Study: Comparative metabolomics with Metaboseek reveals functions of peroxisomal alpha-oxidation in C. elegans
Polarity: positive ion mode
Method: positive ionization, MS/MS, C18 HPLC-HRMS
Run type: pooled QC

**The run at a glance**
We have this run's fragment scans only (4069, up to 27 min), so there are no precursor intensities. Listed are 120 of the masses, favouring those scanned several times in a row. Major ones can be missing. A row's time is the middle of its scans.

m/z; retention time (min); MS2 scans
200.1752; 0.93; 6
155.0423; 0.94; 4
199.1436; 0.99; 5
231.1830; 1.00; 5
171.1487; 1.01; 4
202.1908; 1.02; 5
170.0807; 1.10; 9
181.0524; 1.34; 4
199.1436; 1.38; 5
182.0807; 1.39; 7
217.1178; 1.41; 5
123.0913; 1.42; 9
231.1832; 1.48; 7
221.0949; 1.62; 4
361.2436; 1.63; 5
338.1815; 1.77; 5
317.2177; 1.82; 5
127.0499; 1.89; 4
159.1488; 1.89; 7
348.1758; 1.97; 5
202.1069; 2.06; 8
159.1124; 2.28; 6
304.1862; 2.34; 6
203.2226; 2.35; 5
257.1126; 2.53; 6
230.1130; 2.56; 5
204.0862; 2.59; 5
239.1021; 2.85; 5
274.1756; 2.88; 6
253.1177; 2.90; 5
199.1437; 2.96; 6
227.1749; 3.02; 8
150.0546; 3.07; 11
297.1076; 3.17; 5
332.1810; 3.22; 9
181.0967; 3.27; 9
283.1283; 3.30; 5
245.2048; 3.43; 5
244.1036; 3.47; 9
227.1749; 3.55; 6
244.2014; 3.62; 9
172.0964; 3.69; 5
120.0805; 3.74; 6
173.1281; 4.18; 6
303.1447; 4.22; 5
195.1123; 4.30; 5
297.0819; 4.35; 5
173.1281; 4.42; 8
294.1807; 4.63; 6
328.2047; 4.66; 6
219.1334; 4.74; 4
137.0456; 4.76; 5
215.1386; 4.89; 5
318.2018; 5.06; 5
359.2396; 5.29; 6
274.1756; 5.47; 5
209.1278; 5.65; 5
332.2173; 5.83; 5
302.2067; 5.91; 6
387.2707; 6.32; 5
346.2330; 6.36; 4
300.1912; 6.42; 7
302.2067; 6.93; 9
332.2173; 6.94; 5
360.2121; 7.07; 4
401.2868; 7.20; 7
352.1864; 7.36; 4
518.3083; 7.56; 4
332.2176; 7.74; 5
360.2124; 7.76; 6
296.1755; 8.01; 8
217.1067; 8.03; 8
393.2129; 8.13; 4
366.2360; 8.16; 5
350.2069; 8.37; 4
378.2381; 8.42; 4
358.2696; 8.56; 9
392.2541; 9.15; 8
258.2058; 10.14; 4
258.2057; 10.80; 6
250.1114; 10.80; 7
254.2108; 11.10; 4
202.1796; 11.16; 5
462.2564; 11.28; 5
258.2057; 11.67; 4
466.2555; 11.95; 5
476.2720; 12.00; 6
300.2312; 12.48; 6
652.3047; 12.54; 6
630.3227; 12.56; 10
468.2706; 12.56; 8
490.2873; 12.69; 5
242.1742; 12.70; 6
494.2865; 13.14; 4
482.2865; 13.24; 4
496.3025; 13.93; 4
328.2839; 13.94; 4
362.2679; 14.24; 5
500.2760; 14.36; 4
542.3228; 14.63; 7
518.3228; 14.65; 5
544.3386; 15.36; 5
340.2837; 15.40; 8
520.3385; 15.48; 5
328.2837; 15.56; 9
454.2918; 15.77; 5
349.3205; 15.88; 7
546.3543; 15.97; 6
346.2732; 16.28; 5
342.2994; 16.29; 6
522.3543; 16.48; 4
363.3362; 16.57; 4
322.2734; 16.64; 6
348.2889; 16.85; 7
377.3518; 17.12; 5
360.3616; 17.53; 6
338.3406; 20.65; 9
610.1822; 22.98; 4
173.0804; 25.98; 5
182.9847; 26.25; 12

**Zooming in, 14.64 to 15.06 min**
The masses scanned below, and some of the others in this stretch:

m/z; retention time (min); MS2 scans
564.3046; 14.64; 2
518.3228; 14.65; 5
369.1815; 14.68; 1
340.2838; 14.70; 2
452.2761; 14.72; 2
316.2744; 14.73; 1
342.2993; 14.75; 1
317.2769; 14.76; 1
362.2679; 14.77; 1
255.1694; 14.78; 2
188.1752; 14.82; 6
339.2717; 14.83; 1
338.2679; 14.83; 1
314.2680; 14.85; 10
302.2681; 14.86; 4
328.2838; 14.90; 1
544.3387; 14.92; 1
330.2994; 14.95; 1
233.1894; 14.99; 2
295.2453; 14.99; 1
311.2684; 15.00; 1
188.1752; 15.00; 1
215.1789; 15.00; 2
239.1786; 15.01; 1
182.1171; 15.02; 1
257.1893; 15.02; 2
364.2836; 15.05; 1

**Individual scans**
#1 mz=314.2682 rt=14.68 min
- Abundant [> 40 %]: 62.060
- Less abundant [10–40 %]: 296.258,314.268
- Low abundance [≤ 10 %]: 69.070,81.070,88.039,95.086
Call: C18H36NO3+; most likely C18H35NO3 as [M+H]+. No structure assigned. Confidence 0.93.
Assigned peaks: 62.060 C2H8NO+; 69.070 C5H9+; 81.070 C6H9+; 88.039 C3H6NO2+; 95.086 C7H11+; 296.258 C18H34NO2+ loss of H2O; 314.268 precursor

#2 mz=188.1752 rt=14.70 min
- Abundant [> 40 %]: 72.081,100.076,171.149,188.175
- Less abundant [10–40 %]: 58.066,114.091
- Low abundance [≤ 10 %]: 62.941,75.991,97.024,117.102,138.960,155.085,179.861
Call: Likely N8-Acetylspermidine, CC(=O)NCCCCNCCCN or a close isomer (C9H21N3O, [M+H]+). Confidence 0.71.
Assigned peaks: 58.066 C3H8N+ loss of C6H14N2O; 72.081 C4H10N+ loss of C5H12N2O; 100.076 C5H10NO+ loss of C4H12N2; 114.091 C6H12NO+ loss of C3H10N2; 117.102 C5H13N2O+ loss of C4H9N; 171.149 C9H19N2O+ loss of NH3; 188.175 precursor

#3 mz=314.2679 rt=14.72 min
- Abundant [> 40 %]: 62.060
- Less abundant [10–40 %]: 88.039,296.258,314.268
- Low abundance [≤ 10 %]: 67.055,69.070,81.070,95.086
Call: C18H36NO3+; most likely C18H35NO3 as [M+H]+. No structure assigned. Confidence 0.93.
Assigned peaks: 62.060 C2H8NO+; 67.055 C5H7+; 69.070 C5H9+; 81.070 C6H9+; 88.039 C3H6NO2+; 95.086 C7H11+; 296.258 C18H34NO2+ loss of H2O; 314.268 precursor

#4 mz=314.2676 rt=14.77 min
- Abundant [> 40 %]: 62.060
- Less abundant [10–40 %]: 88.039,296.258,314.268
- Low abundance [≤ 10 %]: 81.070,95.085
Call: C18H36NO3+; most likely C18H35NO3 as [M+H]+. No structure assigned. Confidence 0.94. Class: Organonitrogen compounds.
Assigned peaks: 62.060 C2H8NO+; 81.070 C6H9+; 88.039 C3H6NO2+; 95.085 C7H11+; 296.258 C18H34NO2+ loss of H2O; 314.268 precursor

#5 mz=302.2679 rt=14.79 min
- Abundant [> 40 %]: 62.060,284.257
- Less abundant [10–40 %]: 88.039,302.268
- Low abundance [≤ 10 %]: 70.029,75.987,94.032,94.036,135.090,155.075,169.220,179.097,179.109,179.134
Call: Mass differences fit H2O to 284.257. Fragments with one fitting formula: 88.039 C3H6NO2+.

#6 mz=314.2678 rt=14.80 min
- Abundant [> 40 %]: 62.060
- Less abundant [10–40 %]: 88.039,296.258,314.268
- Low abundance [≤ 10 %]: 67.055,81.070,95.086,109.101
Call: C18H36NO3+; most likely C18H35NO3 as [M+H]+. No structure assigned. Confidence 0.93.
Assigned peaks: 62.060 C2H8NO+; 67.055 C5H7+; 81.070 C6H9+; 88.039 C3H6NO2+; 95.086 C7H11+; 109.101 C8H13+; 296.258 C18H34NO2+ loss of H2O; 314.268 precursor

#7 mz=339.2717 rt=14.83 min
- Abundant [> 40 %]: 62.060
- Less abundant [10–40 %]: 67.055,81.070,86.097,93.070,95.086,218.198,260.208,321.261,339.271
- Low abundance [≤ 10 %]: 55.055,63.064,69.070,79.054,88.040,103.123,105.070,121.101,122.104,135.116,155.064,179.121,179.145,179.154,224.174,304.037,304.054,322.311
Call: A weak lead: NAE 18:3;O, C20H35NO3, [M+H]+. What was isolated is the M+1 isotope of that ion. Confidence 0.54.

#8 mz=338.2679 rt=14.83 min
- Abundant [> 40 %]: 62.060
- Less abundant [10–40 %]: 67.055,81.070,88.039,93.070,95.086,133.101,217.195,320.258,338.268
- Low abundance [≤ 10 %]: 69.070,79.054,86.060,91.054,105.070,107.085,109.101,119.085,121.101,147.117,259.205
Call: A weak lead: NAE 18:3;O, C20H35NO3, [M+H]+. Confidence 0.82.
Assigned peaks: 62.060 C2H8NO+; 67.055 C5H7+; 69.070 C5H9+; 79.054 C6H7+; 81.070 C6H9+; 86.060 C4H8NO+; 88.039 C3H6NO2+; 91.054 C7H7+; 93.070 C7H9+; 95.086 C7H11+; 105.070 C8H9+; 107.085 C8H11+; 109.101 C8H13+; 119.085 C9H11+; 121.101 C9H13+; 133.101 C10H13+; 147.117 C11H15+ loss of C9H21NO3; 217.195 C16H25+ loss of C4H11NO3; 259.205 C18H27O+; 320.258 C20H34NO2+ loss of H2O; 338.268 precursor

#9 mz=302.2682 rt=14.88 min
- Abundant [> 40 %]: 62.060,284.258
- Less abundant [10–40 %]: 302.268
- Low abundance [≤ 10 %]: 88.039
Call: C17H36NO3+; most likely C17H35NO3 as [M+H]+. No structure assigned. Confidence 0.98.
Assigned peaks: 62.060 C2H8NO+; 88.039 C3H6NO2+; 284.258 C17H34NO2+ loss of H2O; 302.268 precursor
Possible structures for C17H35NO3 [M+H]+ (probability): CCCCCCCCCCCCC(O)CC(=O)NCCO (in silico), p=17%; O=C(CCCCCCCCCCCCCCO)NCCO (in silico), p=4%; none of these, p=79%

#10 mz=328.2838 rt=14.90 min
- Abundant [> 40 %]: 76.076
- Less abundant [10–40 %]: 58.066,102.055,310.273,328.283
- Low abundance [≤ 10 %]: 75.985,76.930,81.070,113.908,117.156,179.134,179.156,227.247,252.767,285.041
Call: Ion formula C19H38NO3+; adduct and structure open. Confidence 0.99.
Assigned peaks: 58.066 C3H8N+; 76.076 C3H10NO+; 81.070 C6H9+; 102.055 C4H8NO2+; 310.273 C19H36NO2+ loss of H2O; 328.283 precursor

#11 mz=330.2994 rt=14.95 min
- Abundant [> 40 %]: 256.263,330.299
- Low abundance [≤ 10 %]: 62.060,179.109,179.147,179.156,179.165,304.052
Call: Best ion formula, uncertain: C19H40NO3+. Confidence 0.79.
Assigned peaks: 62.060 C2H8NO+; 256.263 C16H34NO+ loss of C3H6O2; 330.299 precursor

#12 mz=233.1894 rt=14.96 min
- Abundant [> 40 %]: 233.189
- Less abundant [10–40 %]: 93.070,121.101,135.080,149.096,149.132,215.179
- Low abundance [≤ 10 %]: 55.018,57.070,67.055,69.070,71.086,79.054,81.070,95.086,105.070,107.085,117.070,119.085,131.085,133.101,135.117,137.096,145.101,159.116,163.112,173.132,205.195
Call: Ion formula C16H25O+; adduct and structure open. Confidence 1.00.
Assigned peaks: 55.018 C3H3O+ loss of C13H22; 57.070 C4H9+ loss of C12H16O; 67.055 C5H7+ loss of C11H18O; 69.070 C5H9+ loss of C11H16O; 71.086 C5H11+ loss of C11H14O; 79.054 C6H7+ loss of C10H18O; 81.070 C6H9+ loss of C10H16O; 93.070 C7H9+ loss of C9H16O; 95.086 C7H11+ loss of C9H14O; 105.070 C8H9+ loss of C8H16O; 107.085 C8H11+ loss of C8H14O; 117.070 C9H9+ loss of C7H16O; 119.085 C9H11+ loss of C7H14O; 121.101 C9H13+ loss of C7H12O; 131.085 C10H11+ loss of C6H14O; 133.101 C10H13+ loss of C6H12O; 135.080 C9H11O+ loss of C7H14; 135.117 C10H15+ loss of C6H10O; 137.096 C9H13O+ loss of C7H12; 145.101 C11H13+ loss of C5H12O; 149.096 C10H13O+ loss of C6H12; 149.132 C11H17+ loss of C5H8O; 159.116 C12H15+ loss of C4H10O; 163.112 C11H15O+ loss of C5H10; 173.132 C13H17+ loss of C3H8O; 205.195 C15H25+ loss of CO; 215.179 C16H23+ loss of H2O; 233.189 precursor

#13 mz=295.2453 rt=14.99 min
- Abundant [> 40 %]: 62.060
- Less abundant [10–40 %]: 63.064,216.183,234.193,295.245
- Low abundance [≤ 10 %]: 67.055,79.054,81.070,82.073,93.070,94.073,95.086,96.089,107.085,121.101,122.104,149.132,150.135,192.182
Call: Best ion formula, uncertain: C18H32NO2+. What was isolated is the M+1 isotope of that ion. Confidence 0.90.

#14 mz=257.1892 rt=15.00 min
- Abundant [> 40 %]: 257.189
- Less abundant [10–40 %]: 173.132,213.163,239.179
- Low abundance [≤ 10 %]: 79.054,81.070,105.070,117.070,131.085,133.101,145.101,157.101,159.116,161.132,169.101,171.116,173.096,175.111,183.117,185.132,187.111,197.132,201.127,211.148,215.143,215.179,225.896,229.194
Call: Ion formula C18H25O+; adduct and structure open. May be an in-source fragment. Confidence 1.00.
Assigned peaks: 79.054 C6H7+ loss of C12H18O; 81.070 C6H9+ loss of C12H16O; 105.070 C8H9+ loss of C10H16O; 117.070 C9H9+ loss of C9H16O; 131.085 C10H11+ loss of C8H14O; 133.101 C10H13+ loss of C8H12O; 145.101 C11H13+ loss of C7H12O; 157.101 C12H13+ loss of C6H12O; 159.116 C12H15+ loss of C6H10O; 161.132 C12H17+ loss of C6H8O; 169.101 C13H13+ loss of C5H12O; 171.116 C13H15+ loss of C5H10O; 173.096 C12H13O+ loss of C6H12; 173.132 C13H17+ loss of C5H8O; 175.111 C12H15O+ loss of C6H10; 183.117 C14H15+ loss of C4H10O; 185.132 C14H17+ loss of C4H8O; 187.111 C13H15O+ loss of C5H10; 197.132 C15H17+ loss of C3H8O; 201.127 C14H17O+ loss of C4H8; 211.148 C16H19+ loss of C2H6O; 213.163 C16H21+ loss of C2H4O; 215.143 C15H19O+ loss of C3H6; 215.179 C16H23+ loss of C2H2O; 229.194 C17H25+ loss of CO; 239.179 C18H23+ loss of H2O; 257.189 precursor

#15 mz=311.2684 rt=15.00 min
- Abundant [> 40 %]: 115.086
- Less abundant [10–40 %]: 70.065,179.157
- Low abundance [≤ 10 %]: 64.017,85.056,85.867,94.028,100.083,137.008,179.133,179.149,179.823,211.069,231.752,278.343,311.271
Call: Best ion formula, uncertain: C18H35N2O2+. Confidence 0.60.
Assigned peaks: 64.017 C4H2N+; 70.065 C4H8N+; 94.028 C5H4NO+; 115.086 C5H11N2O+ loss of C13H24O; 311.271 precursor

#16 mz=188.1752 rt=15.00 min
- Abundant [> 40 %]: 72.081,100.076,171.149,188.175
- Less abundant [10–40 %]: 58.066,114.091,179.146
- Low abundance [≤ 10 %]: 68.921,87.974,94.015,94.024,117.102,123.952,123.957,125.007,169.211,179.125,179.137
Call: Tentatively N8-Acetylspermidine, CC(=O)NCCCCNCCCN or a related isomer (C9H21N3O, [M+H]+). Confidence 0.70.
Assigned peaks: 58.066 C3H8N+ loss of C6H14N2O; 72.081 C4H10N+ loss of C5H12N2O; 100.076 C5H10NO+ loss of C4H12N2; 114.091 C6H12NO+ loss of C3H10N2; 117.102 C5H13N2O+ loss of C4H9N; 171.149 C9H19N2O+ loss of NH3; 188.175 precursor

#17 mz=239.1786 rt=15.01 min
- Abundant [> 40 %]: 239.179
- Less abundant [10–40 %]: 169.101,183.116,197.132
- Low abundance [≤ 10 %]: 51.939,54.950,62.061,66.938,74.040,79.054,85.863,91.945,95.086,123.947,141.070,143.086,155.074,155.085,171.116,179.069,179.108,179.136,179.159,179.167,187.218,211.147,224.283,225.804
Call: Best ion formula, uncertain: C18H23+. Confidence 0.61.
Assigned peaks: 79.054 C6H7+ loss of C12H16; 95.086 C7H11+ loss of C11H12; 141.070 C11H9+ loss of C7H14; 143.086 C11H11+ loss of C7H12; 155.085 C12H11+ loss of C6H12; 169.101 C13H13+ loss of C5H10; 171.116 C13H15+ loss of C5H8; 183.116 C14H15+ loss of C4H8; 197.132 C15H17+ loss of C3H6; 211.147 C16H19+ loss of C2H4; 239.179 precursor

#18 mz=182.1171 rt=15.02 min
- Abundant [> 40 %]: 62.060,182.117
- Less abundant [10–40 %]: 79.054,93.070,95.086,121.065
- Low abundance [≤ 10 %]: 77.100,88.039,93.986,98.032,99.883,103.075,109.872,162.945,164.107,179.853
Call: Ion formula C10H16NO2+; adduct and structure open. Confidence 0.99.
Assigned peaks: 62.060 C2H8NO+ loss of C8H8O; 79.054 C6H7+ loss of C4H9NO2; 88.039 C3H6NO2+ loss of C7H10; 93.070 C7H9+ loss of C3H7NO2; 95.086 C7H11+ loss of C3H5NO2; 103.075 C5H11O2+ loss of C5H5N; 121.065 C8H9O+ loss of C2H7NO; 164.107 C10H14NO+ loss of H2O; 182.117 precursor

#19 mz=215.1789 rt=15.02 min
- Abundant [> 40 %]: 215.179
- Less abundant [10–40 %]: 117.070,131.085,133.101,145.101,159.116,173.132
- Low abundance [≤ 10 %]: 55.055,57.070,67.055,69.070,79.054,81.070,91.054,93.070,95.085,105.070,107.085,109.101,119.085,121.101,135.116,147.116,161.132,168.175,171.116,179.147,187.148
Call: Ion formula C16H23+; adduct and structure open. May be an in-source fragment. Confidence 1.00.
Assigned peaks: 55.055 C4H7+ loss of C12H16; 57.070 C4H9+ loss of C12H14; 67.055 C5H7+ loss of C11H16; 69.070 C5H9+ loss of C11H14; 79.054 C6H7+ loss of C10H16; 81.070 C6H9+ loss of C10H14; 91.054 C7H7+ loss of C9H16; 93.070 C7H9+ loss of C9H14; 95.085 C7H11+ loss of C9H12; 105.070 C8H9+ loss of C8H14; 107.085 C8H11+ loss of C8H12; 109.101 C8H13+ loss of C8H10; 117.070 C9H9+ loss of C7H14; 119.085 C9H11+ loss of C7H12; 121.101 C9H13+ loss of C7H10; 131.085 C10H11+ loss of C6H12; 133.101 C10H13+ loss of C6H10; 135.116 C10H15+ loss of C6H8; 145.101 C11H13+ loss of C5H10; 147.116 C11H15+ loss of C5H8; 159.116 C12H15+ loss of C4H8; 161.132 C12H17+ loss of C4H6; 171.116 C13H15+ loss of C3H8; 173.132 C13H17+ loss of C3H6; 187.148 C14H19+ loss of C2H4; 215.179 precursor

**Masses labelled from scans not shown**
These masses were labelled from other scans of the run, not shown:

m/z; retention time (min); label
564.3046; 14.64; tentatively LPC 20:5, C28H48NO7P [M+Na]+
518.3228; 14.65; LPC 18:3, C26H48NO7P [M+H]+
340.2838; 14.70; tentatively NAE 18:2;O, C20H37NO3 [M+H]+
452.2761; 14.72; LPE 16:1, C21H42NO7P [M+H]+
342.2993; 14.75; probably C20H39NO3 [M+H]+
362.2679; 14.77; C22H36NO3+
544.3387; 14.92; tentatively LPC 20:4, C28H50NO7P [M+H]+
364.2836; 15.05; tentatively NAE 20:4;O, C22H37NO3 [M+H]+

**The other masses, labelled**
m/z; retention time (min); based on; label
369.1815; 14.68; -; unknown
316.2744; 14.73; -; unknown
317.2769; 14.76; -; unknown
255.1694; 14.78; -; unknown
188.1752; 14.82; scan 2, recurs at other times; likely N8-Acetylspermidine or an isomer, C9H21N3O [M+H]+ (perhaps background, or a peak's tail)
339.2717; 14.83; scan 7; perhaps an isotope peak of C20H36NO3+
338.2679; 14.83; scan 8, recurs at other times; tentatively NAE 18:3;O, C20H35NO3 [M+H]+ (perhaps background, or a peak's tail)
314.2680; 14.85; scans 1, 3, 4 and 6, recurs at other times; probably C18H35NO3 [M+H]+ (perhaps background, or a peak's tail)
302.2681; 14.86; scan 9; probably C17H35NO3 [M+H]+
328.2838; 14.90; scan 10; C19H38NO3+
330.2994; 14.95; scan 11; tentatively C19H40NO3+
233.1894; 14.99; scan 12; C16H25O+
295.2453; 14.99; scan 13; perhaps an isotope peak of C18H32NO2+
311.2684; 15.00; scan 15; tentatively C18H35N2O2+
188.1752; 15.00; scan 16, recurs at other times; tentatively N8-Acetylspermidine or an isomer, C9H21N3O [M+H]+ (perhaps background, or a peak's tail)
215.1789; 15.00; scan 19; C16H23+
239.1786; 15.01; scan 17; tentatively C18H23+
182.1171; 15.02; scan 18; C10H16NO2+
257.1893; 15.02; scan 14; C18H25O+